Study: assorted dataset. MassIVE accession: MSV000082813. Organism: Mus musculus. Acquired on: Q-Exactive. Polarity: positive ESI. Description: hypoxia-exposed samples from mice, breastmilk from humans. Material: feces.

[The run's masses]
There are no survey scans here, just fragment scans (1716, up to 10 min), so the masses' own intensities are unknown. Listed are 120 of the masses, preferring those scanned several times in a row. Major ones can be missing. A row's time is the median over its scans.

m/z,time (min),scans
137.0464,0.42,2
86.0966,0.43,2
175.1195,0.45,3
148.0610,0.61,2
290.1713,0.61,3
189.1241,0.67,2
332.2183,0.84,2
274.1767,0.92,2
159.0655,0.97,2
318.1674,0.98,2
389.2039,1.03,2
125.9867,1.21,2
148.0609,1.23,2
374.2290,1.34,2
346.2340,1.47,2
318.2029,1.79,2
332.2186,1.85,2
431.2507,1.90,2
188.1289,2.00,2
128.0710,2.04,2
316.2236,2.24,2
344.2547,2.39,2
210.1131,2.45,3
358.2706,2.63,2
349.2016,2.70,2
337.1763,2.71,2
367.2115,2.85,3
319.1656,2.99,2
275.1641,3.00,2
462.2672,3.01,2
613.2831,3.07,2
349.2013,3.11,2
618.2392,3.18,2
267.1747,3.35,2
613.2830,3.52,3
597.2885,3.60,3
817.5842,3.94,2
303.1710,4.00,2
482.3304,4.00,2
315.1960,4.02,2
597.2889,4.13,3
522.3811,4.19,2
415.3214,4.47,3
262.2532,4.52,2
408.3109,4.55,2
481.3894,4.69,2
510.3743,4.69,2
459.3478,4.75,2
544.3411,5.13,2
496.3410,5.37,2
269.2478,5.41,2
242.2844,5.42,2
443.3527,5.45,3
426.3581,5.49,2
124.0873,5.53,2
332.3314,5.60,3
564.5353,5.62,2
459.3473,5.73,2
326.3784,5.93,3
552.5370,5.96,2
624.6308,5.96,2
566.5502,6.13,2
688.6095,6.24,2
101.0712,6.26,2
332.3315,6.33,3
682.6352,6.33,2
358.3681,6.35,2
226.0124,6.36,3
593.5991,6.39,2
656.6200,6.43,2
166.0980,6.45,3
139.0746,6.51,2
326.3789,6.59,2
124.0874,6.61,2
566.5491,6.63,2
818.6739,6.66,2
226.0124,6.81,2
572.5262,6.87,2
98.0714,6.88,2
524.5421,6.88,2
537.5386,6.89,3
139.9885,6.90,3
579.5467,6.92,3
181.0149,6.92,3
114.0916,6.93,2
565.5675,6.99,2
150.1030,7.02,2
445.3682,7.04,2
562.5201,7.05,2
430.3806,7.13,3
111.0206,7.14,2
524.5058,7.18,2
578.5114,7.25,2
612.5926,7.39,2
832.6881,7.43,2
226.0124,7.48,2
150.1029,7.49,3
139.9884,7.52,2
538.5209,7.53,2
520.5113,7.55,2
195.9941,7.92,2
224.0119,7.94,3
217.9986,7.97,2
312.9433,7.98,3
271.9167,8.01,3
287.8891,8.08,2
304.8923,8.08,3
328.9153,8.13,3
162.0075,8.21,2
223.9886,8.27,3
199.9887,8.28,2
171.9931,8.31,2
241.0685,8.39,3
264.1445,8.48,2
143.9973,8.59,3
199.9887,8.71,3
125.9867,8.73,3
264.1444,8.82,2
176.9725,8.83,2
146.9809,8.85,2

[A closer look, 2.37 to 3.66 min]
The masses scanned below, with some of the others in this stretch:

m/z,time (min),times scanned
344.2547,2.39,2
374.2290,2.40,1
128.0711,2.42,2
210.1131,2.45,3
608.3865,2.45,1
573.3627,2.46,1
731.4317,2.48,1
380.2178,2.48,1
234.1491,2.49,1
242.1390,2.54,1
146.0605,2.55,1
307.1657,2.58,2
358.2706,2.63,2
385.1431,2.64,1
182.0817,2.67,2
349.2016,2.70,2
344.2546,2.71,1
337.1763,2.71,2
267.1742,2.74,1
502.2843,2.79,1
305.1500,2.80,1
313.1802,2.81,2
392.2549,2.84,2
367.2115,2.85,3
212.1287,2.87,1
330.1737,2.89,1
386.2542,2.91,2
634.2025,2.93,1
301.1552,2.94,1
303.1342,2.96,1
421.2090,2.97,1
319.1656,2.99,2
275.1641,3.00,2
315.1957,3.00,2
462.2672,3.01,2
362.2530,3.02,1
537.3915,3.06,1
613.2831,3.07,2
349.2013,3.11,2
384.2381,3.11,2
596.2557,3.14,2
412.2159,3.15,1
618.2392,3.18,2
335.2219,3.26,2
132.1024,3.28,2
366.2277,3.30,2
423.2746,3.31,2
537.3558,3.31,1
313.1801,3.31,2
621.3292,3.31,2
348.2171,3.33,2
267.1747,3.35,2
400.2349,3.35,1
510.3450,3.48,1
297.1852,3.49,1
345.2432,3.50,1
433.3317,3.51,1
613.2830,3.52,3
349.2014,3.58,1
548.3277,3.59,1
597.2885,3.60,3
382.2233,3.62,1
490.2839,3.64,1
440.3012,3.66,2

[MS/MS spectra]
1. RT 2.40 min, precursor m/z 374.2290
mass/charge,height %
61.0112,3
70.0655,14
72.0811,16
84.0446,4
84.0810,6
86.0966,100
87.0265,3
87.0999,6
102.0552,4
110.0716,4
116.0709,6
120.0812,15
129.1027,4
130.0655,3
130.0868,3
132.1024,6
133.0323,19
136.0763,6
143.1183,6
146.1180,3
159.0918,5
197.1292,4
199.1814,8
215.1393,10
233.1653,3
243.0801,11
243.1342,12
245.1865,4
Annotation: Likely formula C17H31N3O6 ([M+H]+, ion C17H32N3O6+).
Possible structures for C17H31N3O6 [M+H]+ (probability): Leu-Glu-Ile, CCC(C)C(NC(=O)C(CCC(=O)O)NC(=O)C(N)CC(C)C)C(=O)O: 20%; Ile-Glu-Ile, CCC(C)C(N)C(=O)NC(CCC(=O)O)C(=O)NC(C(=O)O)C(C)CC: 13%; Leu-Glu-Leu, CC(C)CC(N)C(=O)NC(CCC(=O)O)C(=O)NC(CC(C)C)C(=O)O: 7%; Glu-Ile-Leu, CCC(C)C(NC(=O)C(N)CCC(=O)O)C(=O)NC(CC(C)C)C(=O)O: 4%; something else: 56%
Peaks: 70.0655 C4H8N+; 72.0811 C4H10N+; 84.0446 C4H6NO+; 84.0810 C5H10N+; 86.0966 C5H12N+; 102.0552 C4H8NO2+; 110.0716 C5H8N3+; 116.0709 C5H10NO2+; 120.0812 C8H10N+; 129.1027 C6H13N2O+; 132.1024 C6H14NO2+; 136.0763 C8H10NO+; 143.1183 C7H15N2O+; 159.0918 C10H11N2+; 197.1292 C10H17N2O2+ loss of C7H15NO4; 199.1814 C11H23N2O+ loss of C6H9NO5; 215.1393 C10H19N2O3+ loss of C7H13NO3; 243.1342 C11H19N2O4+ loss of C6H13NO2; 245.1865 C12H25N2O3+ loss of C5H7NO3

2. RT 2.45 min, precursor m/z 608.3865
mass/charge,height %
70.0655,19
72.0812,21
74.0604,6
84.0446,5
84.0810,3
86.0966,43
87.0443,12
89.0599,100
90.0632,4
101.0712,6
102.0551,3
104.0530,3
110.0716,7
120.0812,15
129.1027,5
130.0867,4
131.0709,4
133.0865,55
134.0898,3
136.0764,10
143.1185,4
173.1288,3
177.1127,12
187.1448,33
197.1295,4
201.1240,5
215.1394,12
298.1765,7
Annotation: The ion is C26H58NO14+.
Peaks: 87.0443 C4H7O2+; 89.0599 C4H9O2+; 133.0865 C6H13O3+; 177.1127 C8H17O4+

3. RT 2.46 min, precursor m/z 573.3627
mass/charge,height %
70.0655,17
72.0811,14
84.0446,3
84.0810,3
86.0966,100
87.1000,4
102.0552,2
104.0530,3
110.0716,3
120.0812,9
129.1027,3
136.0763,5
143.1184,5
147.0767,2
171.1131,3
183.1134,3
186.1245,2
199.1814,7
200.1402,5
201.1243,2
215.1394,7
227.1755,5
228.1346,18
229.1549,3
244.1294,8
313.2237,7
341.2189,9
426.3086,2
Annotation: Likely formula C26H48N6O8 ([M+H]+, ion C26H49N6O8+).
Peaks: 70.0655 C4H8N+; 72.0811 C4H10N+; 86.0966 C5H12N+; 120.0812 C8H10N+; 136.0763 C8H10NO+; 143.1184 C7H15N2O+; 199.1814 C11H23N2O+; 200.1402 C9H18N3O2+; 215.1394 C10H19N2O3+; 227.1755 C12H23N2O2+; 228.1346 C10H18N3O3+; 244.1294 C10H18N3O4+; 313.2237 C15H29N4O3+

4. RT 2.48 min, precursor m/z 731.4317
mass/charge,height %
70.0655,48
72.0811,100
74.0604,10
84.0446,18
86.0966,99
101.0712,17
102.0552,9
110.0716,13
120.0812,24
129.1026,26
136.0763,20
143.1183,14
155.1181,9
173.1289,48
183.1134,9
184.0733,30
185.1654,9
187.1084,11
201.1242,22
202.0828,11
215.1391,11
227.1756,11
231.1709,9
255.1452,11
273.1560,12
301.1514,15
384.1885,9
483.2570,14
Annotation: Low-mass fragments fit 173.1289 C8H17N2O2+, 155.1181 C8H15N2O+, 143.1183 C7H15N2O+, 136.0763 C8H10NO+, 129.1026 C6H13N2O+, 120.0812 C8H10N+, 110.0716 C5H8N3+, 102.0552 C4H8NO2+, 101.0712 C4H9N2O+, 86.0966 C5H12N+, 84.0446 C4H6NO+, 74.0604 C3H8NO+, 72.0811 C4H10N+, 70.0655 C4H8N+. Commonly read as 136.0763 (tyrosine immonium), 120.0812 (phenylalanine immonium), 84.0446 (glutamate or glutamine fragment), though other structures fit. No confident formula. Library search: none.

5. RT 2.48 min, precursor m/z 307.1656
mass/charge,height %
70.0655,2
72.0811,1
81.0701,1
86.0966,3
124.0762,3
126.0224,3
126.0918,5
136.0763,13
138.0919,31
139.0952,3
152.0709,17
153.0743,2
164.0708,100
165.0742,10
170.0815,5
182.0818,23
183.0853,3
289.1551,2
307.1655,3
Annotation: The ion is C16H23N2O4+.
Peaks: 126.0918 C7H12NO+ loss of C9H11NO3; 136.0763 C8H10NO+ loss of C8H13NO3; 138.0919 C8H12NO+ loss of C8H11NO3; 152.0709 C8H10NO2+ loss of C8H13NO2; 164.0708 C9H10NO2+ loss of C7H13NO2; 170.0815 C8H12NO3+ loss of C8H11NO; 182.0818 C9H12NO3+ loss of C7H11NO; 307.1655 C16H23N2O4+ (precursor)

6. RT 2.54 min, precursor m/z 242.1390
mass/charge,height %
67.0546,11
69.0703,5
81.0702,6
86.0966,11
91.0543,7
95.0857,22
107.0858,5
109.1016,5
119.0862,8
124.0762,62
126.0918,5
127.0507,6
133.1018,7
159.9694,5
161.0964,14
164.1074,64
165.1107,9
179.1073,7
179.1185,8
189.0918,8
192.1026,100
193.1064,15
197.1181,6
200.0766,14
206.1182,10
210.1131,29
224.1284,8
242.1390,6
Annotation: Likely formula C12H19NO4 ([M+H]+, ion C12H20NO4+).
Peaks: 67.0546 C5H7+ loss of C7H13NO4; 69.0703 C5H9+ loss of C7H11NO4; 81.0702 C6H9+ loss of C6H11NO4; 86.0966 C5H12N+ loss of C7H8O4; 91.0543 C7H7+ loss of C5H13NO4; 95.0857 C7H11+ loss of C5H9NO4; 107.0858 C8H11+ loss of C4H9NO4; 109.1016 C8H13+ loss of C4H7NO4; 119.0862 C9H11+ loss of C3H9NO4; 124.0762 C7H10NO+ loss of C5H10O3; 126.0918 C7H12NO+ loss of C5H8O3; 133.1018 C10H13+ loss of C2H7NO4; 161.0964 C11H13O+; 164.1074 C10H14NO+ loss of C2H6O3; 179.1073 C11H15O2+ loss of CH5NO2; 189.0918 C12H13O2+ loss of 2 H2O + NH3; 192.1026 C11H14NO2+; 197.1181 C11H17O3+ loss of CH3NO; 206.1182 C12H16NO2+ loss of 2 H2O; 210.1131 C11H16NO3+ loss of CH4O; 224.1284 C12H18NO3+ loss of H2O; 242.1390 C12H20NO4+ (precursor)

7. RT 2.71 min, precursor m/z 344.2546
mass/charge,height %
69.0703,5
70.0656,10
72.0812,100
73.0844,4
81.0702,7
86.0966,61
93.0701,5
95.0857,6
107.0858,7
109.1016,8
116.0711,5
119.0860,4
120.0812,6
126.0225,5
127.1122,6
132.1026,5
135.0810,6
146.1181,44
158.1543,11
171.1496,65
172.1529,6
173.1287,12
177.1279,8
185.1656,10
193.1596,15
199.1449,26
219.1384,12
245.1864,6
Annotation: Likely formula C17H33N3O4 ([M+H]+, ion C17H34N3O4+). Class: Polypeptides.
Possible structures for C17H33N3O4 [M+H]+ (probability): CCC(C)C(NC(=O)C(NC(=O)C(N)C(C)C)C(C)C)C(=O)OC (in silico): 10%; something else: 90%
Peaks: 69.0703 C5H9+; 70.0656 C4H8N+; 72.0812 C4H10N+; 81.0702 C6H9+; 86.0966 C5H12N+; 93.0701 C7H9+; 95.0857 C7H11+; 107.0858 C8H11+; 109.1016 C8H13+; 116.0711 C5H10NO2+; 119.0860 C9H11+; 120.0812 C8H10N+; 127.1122 C8H15O+; 132.1026 C6H14NO2+; 135.0810 C9H11O+; 146.1181 C7H16NO2+ loss of C10H18N2O2; 158.1543 C9H20NO+ loss of C8H14N2O3; 171.1496 C9H19N2O+ loss of C8H15NO3; 173.1287 C8H17N2O2+ loss of C9H17NO2; 177.1279 C12H17O+; 185.1656 C10H21N2O+ loss of C7H13NO3; 193.1596 C13H21O+ loss of C4H13N3O3; 199.1449 C10H19N2O2+ loss of C7H15NO2; 219.1384 C14H19O2+; 245.1864 C12H25N2O3+ loss of C5H9NO

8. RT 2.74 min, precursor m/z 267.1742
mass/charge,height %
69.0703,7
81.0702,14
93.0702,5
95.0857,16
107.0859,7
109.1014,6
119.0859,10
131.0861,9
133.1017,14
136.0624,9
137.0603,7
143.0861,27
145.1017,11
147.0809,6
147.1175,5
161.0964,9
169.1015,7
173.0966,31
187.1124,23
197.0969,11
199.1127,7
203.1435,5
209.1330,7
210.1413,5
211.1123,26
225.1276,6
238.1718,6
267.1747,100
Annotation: Precursor loses C3H6 to 225.1276, C4H8 to 211.1123, C5H8 to 199.1127. Candidate ion formulas, none certain: C19H23O+ 0.81. Under C19H23O+: peaks explained: 225.1276 C16H17O+, 211.1123 C15H15O+, 209.1330 C16H17+, 203.1435 C14H19O+, 199.1127 C14H15O+, 197.0969 C14H13O+, 187.1124 C13H15O+, 173.0966 C12H13O+, 169.1015 C13H13+, 161.0964 C11H13O+, 147.1175 C11H15+, 147.0809 C10H11O+, 145.1017 C11H13+, 143.0861 C11H11+, 133.1017 C10H13+, 131.0861 C10H11+, 119.0859 C9H11+, 109.1014 C8H13+, 107.0859 C8H11+, 95.0857 C7H11+, 93.0702 C7H9+, 81.0702 C6H9+, 69.0703 C5H9+. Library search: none.

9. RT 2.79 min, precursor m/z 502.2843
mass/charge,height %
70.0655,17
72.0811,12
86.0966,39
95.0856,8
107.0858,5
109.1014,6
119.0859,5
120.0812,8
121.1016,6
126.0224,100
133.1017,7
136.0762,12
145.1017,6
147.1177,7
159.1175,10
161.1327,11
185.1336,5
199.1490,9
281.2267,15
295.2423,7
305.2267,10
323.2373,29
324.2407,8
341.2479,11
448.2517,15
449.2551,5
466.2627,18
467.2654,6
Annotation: Likely formula C25H43NO7S ([M+H]+, ion C25H44NO7S+).
Possible structures for C25H43NO7S [M+H]+ (probability): CC(CC(=O)NCCS(=O)(=O)O)C1CCC2C3C(O)C(O)C4CC(O)CCC4(C)C3CCC12C (in silico): 13%; CC(CC(=O)NCCS(=O)(=O)O)C1CCC2C3C(O)CC4CC(O)CCC4(C)C3CC(O)C12C: 6%; CC12CCC(O)CC1CC(O)C1C2CCC2(C)C(C(CO)CC(=O)NCCS(=O)(=O)O)CCC12 (in silico): 3%; something else: 78%
Peaks: 70.0655 C4H8N+; 72.0811 C4H10N+; 86.0966 C5H12N+; 95.0856 C7H11+; 107.0858 C8H11+; 109.1014 C8H13+; 119.0859 C9H11+; 120.0812 C8H10N+; 121.1016 C9H13+; 126.0224 C2H8NO3S+; 133.1017 C10H13+; 136.0762 C8H10NO+; 145.1017 C11H13+; 147.1177 C11H15+; 159.1175 C12H15+; 161.1327 C12H17+; 185.1336 C14H17+; 199.1490 C15H19+; 295.2423 C22H31+; 305.2267 C23H29+; 323.2373 C23H31O+; 341.2479 C23H33O2+; 448.2517 C25H38NO4S+ loss of 3 H2O; 466.2627 C25H40NO5S+ loss of 2 H2O

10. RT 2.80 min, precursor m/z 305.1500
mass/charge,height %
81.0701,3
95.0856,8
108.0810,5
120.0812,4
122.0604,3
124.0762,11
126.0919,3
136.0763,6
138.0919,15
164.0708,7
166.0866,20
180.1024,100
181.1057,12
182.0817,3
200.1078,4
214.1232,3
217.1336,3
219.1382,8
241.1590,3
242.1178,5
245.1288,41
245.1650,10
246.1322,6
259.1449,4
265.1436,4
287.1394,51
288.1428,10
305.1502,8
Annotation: Likely formula C16H20N2O4 ([M+H]+, ion C16H21N2O4+).
Possible structures for C16H20N2O4 [M+H]+ (probability): CCC1=C(C=C2NC(=O)C(CCC(=O)O)=C2C)NC(=O)C1C: 6%; CCC1C(=O)NC(C=C2NC(=O)C(CCC(=O)O)=C2C)=C1C: 4%; something else: 90%
Peaks: 95.0856 C7H11+; 108.0810 C7H10N+ loss of C9H11NO4; 124.0762 C7H10NO+ loss of C9H11NO3; 136.0763 C8H10NO+ loss of C8H11NO3; 138.0919 C8H12NO+ loss of C8H9NO3; 164.0708 C9H10NO2+ loss of C7H11NO2; 166.0866 C9H12NO2+ loss of C7H9NO2; 180.1024 C10H14NO2+ loss of C6H7NO2; 200.1078 C13H14NO+ loss of C3H7NO3; 219.1382 C14H19O2+ loss of C2H2N2O2; 242.1178 C15H16NO2+ loss of CH5NO2; 245.1288 C14H17N2O2+ loss of C2H4O2; 287.1394 C16H19N2O3+ loss of H2O; 305.1502 C16H21N2O4+ (precursor)

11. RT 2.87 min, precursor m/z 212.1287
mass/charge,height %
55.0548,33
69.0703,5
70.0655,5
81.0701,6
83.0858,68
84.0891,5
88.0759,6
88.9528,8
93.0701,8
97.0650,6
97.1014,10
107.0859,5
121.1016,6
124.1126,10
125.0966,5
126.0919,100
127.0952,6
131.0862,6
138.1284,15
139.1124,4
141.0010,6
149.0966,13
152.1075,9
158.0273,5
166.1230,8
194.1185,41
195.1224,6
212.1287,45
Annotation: The ion is C11H18NO3+.
Peaks: 55.0548 C4H7+ loss of C7H11NO3; 69.0703 C5H9+ loss of C6H9NO3; 70.0655 C4H8N+ loss of C7H10O3; 81.0701 C6H9+ loss of C5H9NO3; 83.0858 C6H11+ loss of C5H7NO3; 88.0759 C4H10NO+ loss of C7H8O2; 93.0701 C7H9+ loss of C4H9NO3; 97.0650 C6H9O+ loss of C5H9NO2; 97.1014 C7H13+ loss of C4H5NO3; 107.0859 C8H11+ loss of C3H7NO3; 121.1016 C9H13+ loss of C2H5NO3; 124.1126 C8H14N+ loss of C3H4O3; 125.0966 C8H13O+ loss of C3H5NO2; 126.0919 C7H12NO+ loss of C4H6O2; 131.0862 C10H11+; 138.1284 C9H16N+ loss of C2H2O3; 139.1124 C9H15O+ loss of C2H3NO2; 149.0966 C10H13O+ loss of CH5NO2; 152.1075 C9H14NO+ loss of C2H4O2; 166.1230 C10H16NO+ loss of CH2O2; 194.1185 C11H16NO2+ loss of H2O; 212.1287 C11H18NO3+ (precursor)

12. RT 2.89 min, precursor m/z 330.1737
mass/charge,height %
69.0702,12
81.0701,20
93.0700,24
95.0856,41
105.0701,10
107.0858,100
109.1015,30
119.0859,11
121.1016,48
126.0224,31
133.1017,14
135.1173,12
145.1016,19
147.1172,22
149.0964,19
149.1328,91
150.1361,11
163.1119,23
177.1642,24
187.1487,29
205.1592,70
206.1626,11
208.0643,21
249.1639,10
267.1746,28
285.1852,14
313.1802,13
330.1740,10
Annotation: C16H28NO4S+ fits the precursor's mass; [M+H]+ of C16H27NO4S. Structure not assigned.
Peaks: 69.0702 C5H9+; 81.0701 C6H9+; 93.0700 C7H9+; 95.0856 C7H11+; 105.0701 C8H9+; 107.0858 C8H11+; 109.1015 C8H13+; 119.0859 C9H11+; 121.1016 C9H13+; 126.0224 C2H8NO3S+; 133.1017 C10H13+ loss of C6H15NO4S; 135.1173 C10H15+ loss of C6H13NO4S; 145.1016 C11H13+; 147.1172 C11H15+ loss of C5H13NO4S; 149.0964 C10H13O+ loss of C6H15NO3S; 149.1328 C11H17+ loss of C5H11NO4S; 163.1119 C11H15O+ loss of C5H13NO3S; 177.1642 C13H21+ loss of C3H7NO4S; 187.1487 C14H19+; 205.1592 C14H21O+ loss of C2H7NO3S; 208.0643 C7H14NO4S+ loss of C9H14; 330.1740 C16H28NO4S+ (precursor)

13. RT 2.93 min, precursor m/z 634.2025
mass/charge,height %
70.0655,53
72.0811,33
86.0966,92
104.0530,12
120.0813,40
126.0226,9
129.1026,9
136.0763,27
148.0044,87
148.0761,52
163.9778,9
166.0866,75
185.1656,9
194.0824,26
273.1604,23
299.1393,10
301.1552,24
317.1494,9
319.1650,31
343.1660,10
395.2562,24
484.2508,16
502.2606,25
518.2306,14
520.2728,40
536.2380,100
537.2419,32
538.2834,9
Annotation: Low-mass fragments fit 136.0763 C8H10NO+, 129.1026 C6H13N2O+, 120.0813 C8H10N+, 86.0966 C5H12N+, 72.0811 C4H10N+, 70.0655 C4H8N+. Commonly read as 136.0763 (tyrosine immonium), 120.0813 (phenylalanine immonium), 86.0966 (leucine or isoleucine immonium), though other structures fit. No confident formula. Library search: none.

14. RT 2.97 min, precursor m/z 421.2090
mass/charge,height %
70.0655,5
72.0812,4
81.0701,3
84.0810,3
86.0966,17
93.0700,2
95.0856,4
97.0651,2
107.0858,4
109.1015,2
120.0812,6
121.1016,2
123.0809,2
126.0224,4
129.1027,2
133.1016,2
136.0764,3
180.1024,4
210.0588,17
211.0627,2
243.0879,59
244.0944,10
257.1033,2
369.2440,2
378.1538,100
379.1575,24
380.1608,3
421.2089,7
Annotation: Low-mass fragments fit 120.0812 C8H10N+, 86.0966 C5H12N+, 70.0655 C4H8N+. Commonly read as 86.0966 (leucine or isoleucine immonium), though other structures fit. No confident formula. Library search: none.

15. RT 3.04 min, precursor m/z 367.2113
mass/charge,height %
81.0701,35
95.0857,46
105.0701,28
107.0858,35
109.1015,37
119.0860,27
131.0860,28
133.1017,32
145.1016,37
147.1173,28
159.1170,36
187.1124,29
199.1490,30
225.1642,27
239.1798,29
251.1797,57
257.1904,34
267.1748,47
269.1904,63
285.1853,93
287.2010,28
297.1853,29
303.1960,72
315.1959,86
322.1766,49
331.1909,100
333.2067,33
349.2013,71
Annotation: The ion is C20H31O6+.
Peaks: 81.0701 C6H9+; 95.0857 C7H11+; 105.0701 C8H9+; 107.0858 C8H11+; 109.1015 C8H13+; 119.0860 C9H11+; 131.0860 C10H11+; 133.1017 C10H13+; 145.1016 C11H13+; 147.1173 C11H15+; 159.1170 C12H15+; 187.1124 C13H15O+ loss of C7H16O5; 199.1490 C15H19+ loss of C5H12O6; 225.1642 C17H21+; 239.1798 C18H23+; 251.1797 C19H23+; 257.1904 C18H25O+ loss of C2H6O5; 267.1748 C19H23O+; 269.1904 C19H25O+; 285.1853 C19H25O2+; 287.2010 C19H27O2+ loss of CH4O4; 303.1960 C19H27O3+ loss of CH2O2 + H2O; 331.1909 C20H27O4+ loss of 2 H2O; 349.2013 C20H29O5+ loss of H2O

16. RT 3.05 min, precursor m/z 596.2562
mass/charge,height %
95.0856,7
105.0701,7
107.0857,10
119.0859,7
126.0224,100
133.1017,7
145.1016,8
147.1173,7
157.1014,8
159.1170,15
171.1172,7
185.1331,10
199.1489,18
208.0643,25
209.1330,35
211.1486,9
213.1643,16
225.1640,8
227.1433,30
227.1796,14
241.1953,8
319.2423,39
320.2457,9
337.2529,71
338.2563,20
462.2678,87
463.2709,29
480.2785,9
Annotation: [M+H]+ of C26H45NO10S2; a weak lead is 3-Sulfocholyltaurine, CC(CCC(=O)NCCS(=O)(=O)O)C1CCC2C3C(O)CC4CC(OS(=O)(=O)O)CCC4(C)C3CC(O)C12C or something close to it. Class: Steroids and steroid derivatives.
Possible structures for C26H45NO10S2 [M+H]+ (probability): 3-Sulfocholyltaurine, CC(CCC(=O)NCCS(=O)(=O)O)C1CCC2C3C(O)CC4CC(OS(=O)(=O)O)CCC4(C)C3CC(O)C12C: 40%; CC(CCC(=O)NCCS(=O)(=O)O)C1CCC2C3C(OS(=O)(=O)O)CC4CC(O)CCC4(C)C3CC(O)C12C: 13%; CC(CCC(=O)NCCS(=O)(=O)O)C1CCC2C3C(OS(=O)(=O)O)C(O)C4CC(O)CCC4(C)C3CCC12C: 6%; something else: 41%
Peaks: 95.0856 C7H11+; 105.0701 C8H9+; 107.0857 C8H11+; 119.0859 C9H11+; 126.0224 C2H8NO3S+; 133.1017 C10H13+; 145.1016 C11H13+; 147.1173 C11H15+; 157.1014 C12H13+; 159.1170 C12H15+; 171.1172 C13H15+; 185.1331 C14H17+; 199.1489 C15H19+; 208.0643 C7H14NO4S+; 209.1330 C16H17+; 211.1486 C16H19+; 213.1643 C16H21+; 225.1640 C17H21+; 227.1433 C16H19O+; 227.1796 C17H23+; 241.1953 C18H25+; 319.2423 C24H31+; 337.2529 C24H33O+

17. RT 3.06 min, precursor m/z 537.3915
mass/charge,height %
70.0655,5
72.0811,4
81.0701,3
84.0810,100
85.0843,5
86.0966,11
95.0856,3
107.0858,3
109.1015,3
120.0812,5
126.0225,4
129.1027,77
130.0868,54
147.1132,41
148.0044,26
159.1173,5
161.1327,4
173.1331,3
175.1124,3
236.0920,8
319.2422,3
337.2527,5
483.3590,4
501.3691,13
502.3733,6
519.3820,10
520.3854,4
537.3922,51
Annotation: Likely formula C30H52N2O6 ([M+H]+, ion C30H53N2O6+).
Possible structures for C30H52N2O6 [M+H]+ (probability): Lys-bMCA, CC(CCC(=O)NC(CCCCN)C(=O)O)C1CCC2C3C(O)C(O)C4CC(O)CCC4(C)C3CCC12C (in silico): 7%; Lys-CA, CC(CCC(=O)NC(CCCCN)C(=O)O)C1CCC2C3C(O)CC4CC(O)CCC4(C)C3CC(O)C12C: 5%; something else: 88%
Peaks: 70.0655 C4H8N+; 84.0810 C5H10N+; 86.0966 C5H12N+; 120.0812 C8H10N+; 129.1027 C6H13N2O+; 130.0868 C6H12NO2+; 147.1132 C6H15N2O2+; 159.1173 C12H15+; 161.1327 C12H17+; 236.0920 C12H14NO4+; 501.3691 C30H49N2O4+ loss of 2 H2O; 519.3820 C30H51N2O5+ loss of H2O; 537.3922 C30H53N2O6+ (precursor)

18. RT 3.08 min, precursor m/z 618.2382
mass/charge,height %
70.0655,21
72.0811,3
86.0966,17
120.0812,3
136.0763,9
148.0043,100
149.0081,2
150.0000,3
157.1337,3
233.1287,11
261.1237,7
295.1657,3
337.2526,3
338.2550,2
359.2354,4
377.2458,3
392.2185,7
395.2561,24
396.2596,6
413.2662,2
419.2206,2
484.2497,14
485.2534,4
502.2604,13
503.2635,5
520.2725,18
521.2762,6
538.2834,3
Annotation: Appears at about the same time as scan 16, and the two masses fit one molecule, C26H45NO10S2, as [M+H]+ there and [M+Na]+ here. That would make the ion C26H45NNaO10S2+.
Peaks: 70.0655 C4H8N+; 86.0966 C5H12N+; 136.0763 C8H10NO+; 148.0043 C2H7NNaO3S+; 520.2725 C26H43NNaO6S+ loss of H2O4S

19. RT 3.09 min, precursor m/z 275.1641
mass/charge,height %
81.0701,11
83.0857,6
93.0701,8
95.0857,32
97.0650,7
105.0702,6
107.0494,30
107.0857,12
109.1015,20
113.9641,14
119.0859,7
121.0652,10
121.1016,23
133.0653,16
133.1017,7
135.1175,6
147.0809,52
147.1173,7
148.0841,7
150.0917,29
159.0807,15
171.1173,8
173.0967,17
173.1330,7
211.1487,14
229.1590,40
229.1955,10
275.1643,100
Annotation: The ion is C17H23O3+.
Peaks: 81.0701 C6H9+ loss of C11H14O3; 83.0857 C6H11+ loss of C11H12O3; 93.0701 C7H9+ loss of C10H14O3; 95.0857 C7H11+ loss of C10H12O3; 97.0650 C6H9O+ loss of C11H14O2; 105.0702 C8H9+ loss of C9H14O3; 107.0494 C7H7O+ loss of C10H16O2; 107.0857 C8H11+ loss of C9H12O3; 109.1015 C8H13+ loss of C9H10O3; 119.0859 C9H11+ loss of C8H12O3; 121.0652 C8H9O+ loss of C9H14O2; 121.1016 C9H13+ loss of C8H10O3; 133.0653 C9H9O+ loss of C8H14O2; 133.1017 C10H13+ loss of C7H10O3; 135.1175 C10H15+ loss of C7H8O3; 147.0809 C10H11O+ loss of C7H12O2; 147.1173 C11H15+ loss of C6H8O3; 159.0807 C11H11O+ loss of C6H12O2; 171.1173 C13H15+ loss of C4H8O3; 173.0967 C12H13O+ loss of C5H10O2; 173.1330 C13H17+ loss of C4H6O3; 211.1487 C16H19+ loss of CH2O2 + H2O; 229.1590 C16H21O+ loss of CH2O2; 275.1643 C17H23O3+ (precursor)

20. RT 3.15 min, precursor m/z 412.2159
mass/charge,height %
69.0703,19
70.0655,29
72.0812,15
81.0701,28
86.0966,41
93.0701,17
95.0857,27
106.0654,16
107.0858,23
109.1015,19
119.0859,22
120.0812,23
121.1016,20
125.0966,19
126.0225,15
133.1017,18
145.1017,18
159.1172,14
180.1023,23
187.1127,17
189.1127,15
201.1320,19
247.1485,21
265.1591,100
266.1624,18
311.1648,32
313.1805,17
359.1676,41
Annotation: Candidate ion formulas, none certain: C21H34NO5S+ 0.87. The first would be C21H33NO5S as [M+H]+. Under C21H34NO5S+: fragments: 359.1676 C21H27O3S+, 313.1805 C20H25O3+, 311.1648 C20H23O3+, 265.1591 C19H21O+, 247.1485 C19H19+, 201.1320 C11H21OS+, 189.1127 C9H17O4+, 187.1127 C13H15O+, 180.1023 C10H14NO2+, 159.1172 C12H15+, 145.1017 C11H13+, 133.1017 C10H13+, 126.0225 C2H8NO3S+, 125.0966 C8H13O+, 121.1016 C9H13+, 120.0812 C8H10N+, 119.0859 C9H11+, 109.1015 C8H13+, 107.0858 C8H11+, 106.0654 C7H8N+, 95.0857 C7H11+, 93.0701 C7H9+, 86.0966 C5H12N+, 81.0701 C6H9+, 72.0812 C4H10N+, 70.0655 C4H8N+, 69.0703 C5H9+. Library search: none.

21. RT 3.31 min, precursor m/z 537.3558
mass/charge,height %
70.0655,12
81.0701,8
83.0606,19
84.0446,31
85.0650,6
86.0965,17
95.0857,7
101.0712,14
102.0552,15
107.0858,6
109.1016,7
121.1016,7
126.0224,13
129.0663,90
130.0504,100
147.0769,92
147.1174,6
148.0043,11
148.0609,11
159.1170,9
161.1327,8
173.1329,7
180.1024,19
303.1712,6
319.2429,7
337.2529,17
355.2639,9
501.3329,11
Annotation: Gln-CA, C29H48N2O7, [M+H]+, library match (level 2). SMILES CC(CCC(=O)NC(CCC(N)=O)C(=O)O)C1CCC2C3C(O)CC4CC(O)CCC4(C)C3CC(O)C12C The isomer Gln-aMCA (CC(CCC(=O)NC(CCC(N)=O)C(=O)O)C1CCC2C3C(O)C(O)C4CC(O)CCC4(C)C3CCC12C) fits about as well.
Peaks: 81.0701 C6H9+; 83.0606 C4H7N2+; 84.0446 C4H6NO+; 95.0857 C7H11+; 101.0712 C4H9N2O+; 102.0552 C4H8NO2+; 107.0858 C8H11+; 109.1016 C8H13+; 121.1016 C9H13+; 129.0663 C5H9N2O2+; 130.0504 C5H8NO3+; 147.0769 C5H11N2O3+; 147.1174 C11H15+; 159.1170 C12H15+; 161.1327 C12H17+; 173.1329 C13H17+; 355.2639 C24H35O2+ loss of C5H14N2O5; 501.3329 C29H45N2O5+ loss of 2 H2O

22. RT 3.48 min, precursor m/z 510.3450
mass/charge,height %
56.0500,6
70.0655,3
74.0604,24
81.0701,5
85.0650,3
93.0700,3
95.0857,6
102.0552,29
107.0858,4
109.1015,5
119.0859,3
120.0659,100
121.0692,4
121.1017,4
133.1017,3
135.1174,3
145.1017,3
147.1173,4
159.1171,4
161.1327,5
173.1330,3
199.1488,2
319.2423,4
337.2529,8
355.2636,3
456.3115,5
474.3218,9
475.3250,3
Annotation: Likely formula C28H47NO7 ([M+H]+, ion C28H48NO7+).
Possible structures for C28H47NO7 [M+H]+ (probability): Thr-bMCA, CC(O)C(NC(=O)CCC(C)C1CCC2C3C(O)C(O)C4CC(O)CCC4(C)C3CCC12C)C(=O)O (in silico): 8%; Thr-CA, CC(O)C(NC(=O)CCC(C)C1CCC2C3C(O)CC4CC(O)CCC4(C)C3CC(O)C12C)C(=O)O: 5%; something else: 87%
Peaks: 56.0500 C3H6N+; 74.0604 C3H8NO+; 81.0701 C6H9+; 95.0857 C7H11+; 102.0552 C4H8NO2+; 107.0858 C8H11+; 109.1015 C8H13+; 120.0659 C4H10NO3+; 159.1171 C12H15+; 161.1327 C12H17+; 456.3115 C28H42NO4+ loss of 3 H2O; 474.3218 C28H44NO5+ loss of 2 H2O

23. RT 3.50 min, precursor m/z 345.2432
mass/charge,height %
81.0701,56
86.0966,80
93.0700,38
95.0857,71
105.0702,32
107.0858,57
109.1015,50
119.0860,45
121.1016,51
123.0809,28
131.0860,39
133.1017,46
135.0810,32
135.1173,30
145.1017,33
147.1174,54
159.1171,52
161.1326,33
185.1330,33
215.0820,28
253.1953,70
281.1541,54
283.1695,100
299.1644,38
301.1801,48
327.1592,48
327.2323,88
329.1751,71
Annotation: Precursor loses H2O to 327.2323. Low-mass fragments fit 161.1326 C12H17+, 159.1171 C12H15+, 147.1174 C11H15+, 145.1017 C11H13+, 135.1173 C10H15+, 135.0810 C9H11O+, 133.1017 C10H13+, 131.0860 C10H11+, 123.0809 C8H11O+, 121.1016 C9H13+, 119.0860 C9H11+, 109.1015 C8H13+, 107.0858 C8H11+, 105.0702 C8H9+, 95.0857 C7H11+, 93.0700 C7H9+, 86.0966 C5H12N+, 81.0701 C6H9+. Commonly read as 86.0966 (leucine or isoleucine immonium), though other structures fit. No confident formula. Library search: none.

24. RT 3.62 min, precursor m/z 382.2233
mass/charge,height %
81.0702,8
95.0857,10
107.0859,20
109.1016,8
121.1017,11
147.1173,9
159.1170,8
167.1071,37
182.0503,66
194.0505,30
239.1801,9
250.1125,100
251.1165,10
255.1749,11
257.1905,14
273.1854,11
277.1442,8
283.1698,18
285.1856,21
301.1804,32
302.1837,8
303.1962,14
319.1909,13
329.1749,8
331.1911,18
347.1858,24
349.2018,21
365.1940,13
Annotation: Tentative composition C20H32NO6+.

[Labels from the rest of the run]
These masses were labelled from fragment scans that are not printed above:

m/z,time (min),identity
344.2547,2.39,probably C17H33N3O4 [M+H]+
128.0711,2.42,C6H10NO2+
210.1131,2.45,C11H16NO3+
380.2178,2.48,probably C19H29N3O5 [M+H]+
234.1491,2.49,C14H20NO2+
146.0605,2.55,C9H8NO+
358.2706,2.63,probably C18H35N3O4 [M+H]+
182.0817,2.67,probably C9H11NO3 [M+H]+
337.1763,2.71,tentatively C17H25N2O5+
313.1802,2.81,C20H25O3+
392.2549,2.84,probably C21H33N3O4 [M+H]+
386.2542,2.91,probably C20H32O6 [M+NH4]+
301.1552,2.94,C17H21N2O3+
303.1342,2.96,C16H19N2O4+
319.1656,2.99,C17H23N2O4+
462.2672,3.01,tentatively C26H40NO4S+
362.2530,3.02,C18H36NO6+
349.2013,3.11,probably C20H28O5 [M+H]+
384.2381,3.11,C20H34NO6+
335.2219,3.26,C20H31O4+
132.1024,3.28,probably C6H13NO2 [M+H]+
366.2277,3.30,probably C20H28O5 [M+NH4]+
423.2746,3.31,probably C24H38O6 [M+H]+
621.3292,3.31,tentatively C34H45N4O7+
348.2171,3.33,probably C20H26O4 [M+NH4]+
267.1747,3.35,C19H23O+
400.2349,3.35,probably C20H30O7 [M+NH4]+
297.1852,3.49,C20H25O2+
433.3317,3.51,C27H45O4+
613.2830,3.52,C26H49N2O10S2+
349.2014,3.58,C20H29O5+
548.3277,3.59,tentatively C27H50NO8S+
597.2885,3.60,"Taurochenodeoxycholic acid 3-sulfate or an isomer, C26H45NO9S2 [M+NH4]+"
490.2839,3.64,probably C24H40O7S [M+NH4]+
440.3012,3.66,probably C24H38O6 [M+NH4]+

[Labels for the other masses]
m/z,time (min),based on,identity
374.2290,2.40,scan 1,probably C17H31N3O6 [M+H]+
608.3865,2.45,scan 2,C26H58NO14+
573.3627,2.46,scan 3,probably C26H48N6O8 [M+H]+
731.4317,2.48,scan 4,unknown
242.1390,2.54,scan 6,probably C12H19NO4 [M+H]+
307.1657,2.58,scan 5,C16H23N2O4+
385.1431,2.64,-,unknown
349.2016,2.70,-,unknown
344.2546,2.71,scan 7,probably C17H33N3O4 [M+H]+
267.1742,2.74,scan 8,unknown
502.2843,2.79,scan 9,probably C25H43NO7S [M+H]+
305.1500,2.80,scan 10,probably C16H20N2O4 [M+H]+
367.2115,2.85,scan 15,C20H31O6+
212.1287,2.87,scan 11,C11H18NO3+
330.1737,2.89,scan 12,probably C16H27NO4S [M+H]+
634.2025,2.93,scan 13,unknown
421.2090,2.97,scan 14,unknown
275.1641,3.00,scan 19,C17H23O3+
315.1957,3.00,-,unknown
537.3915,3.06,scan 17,probably C30H52N2O6 [M+H]+
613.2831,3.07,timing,probably [M+NH4]+ of the molecule that gives 596.2557 (tentatively 3-Sulfocholyltaurine or an isomer)
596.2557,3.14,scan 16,"tentatively 3-Sulfocholyltaurine or an isomer, C26H45NO10S2 [M+H]+"
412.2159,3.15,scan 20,unknown
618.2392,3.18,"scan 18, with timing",probably [M+Na]+ of the molecule that gives 596.2557 (tentatively 3-Sulfocholyltaurine or an isomer)
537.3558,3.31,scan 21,"putatively Gln-CA or an isomer, C29H48N2O7 [M+H]+"
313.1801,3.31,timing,probably [M+H-2H2O]+ of the molecule that gives 366.2277 (C20H28O5)
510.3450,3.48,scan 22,probably C28H47NO7 [M+H]+
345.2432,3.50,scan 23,unknown
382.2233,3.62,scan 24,tentatively C20H32NO6+

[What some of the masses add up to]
- At 3.14 min, 3 masses probably come from one molecule, tentatively 3-Sulfocholyltaurine or an isomer (C26H45NO10S2): 596.2557 [M+H]+, 618.2392 [M+Na]+ and 613.2831 [M+NH4]+.
- At 3.30 min, 2 masses probably come from one molecule, C20H28O5: 366.2277 [M+NH4]+ and 313.1801 [M+H-2H2O]+.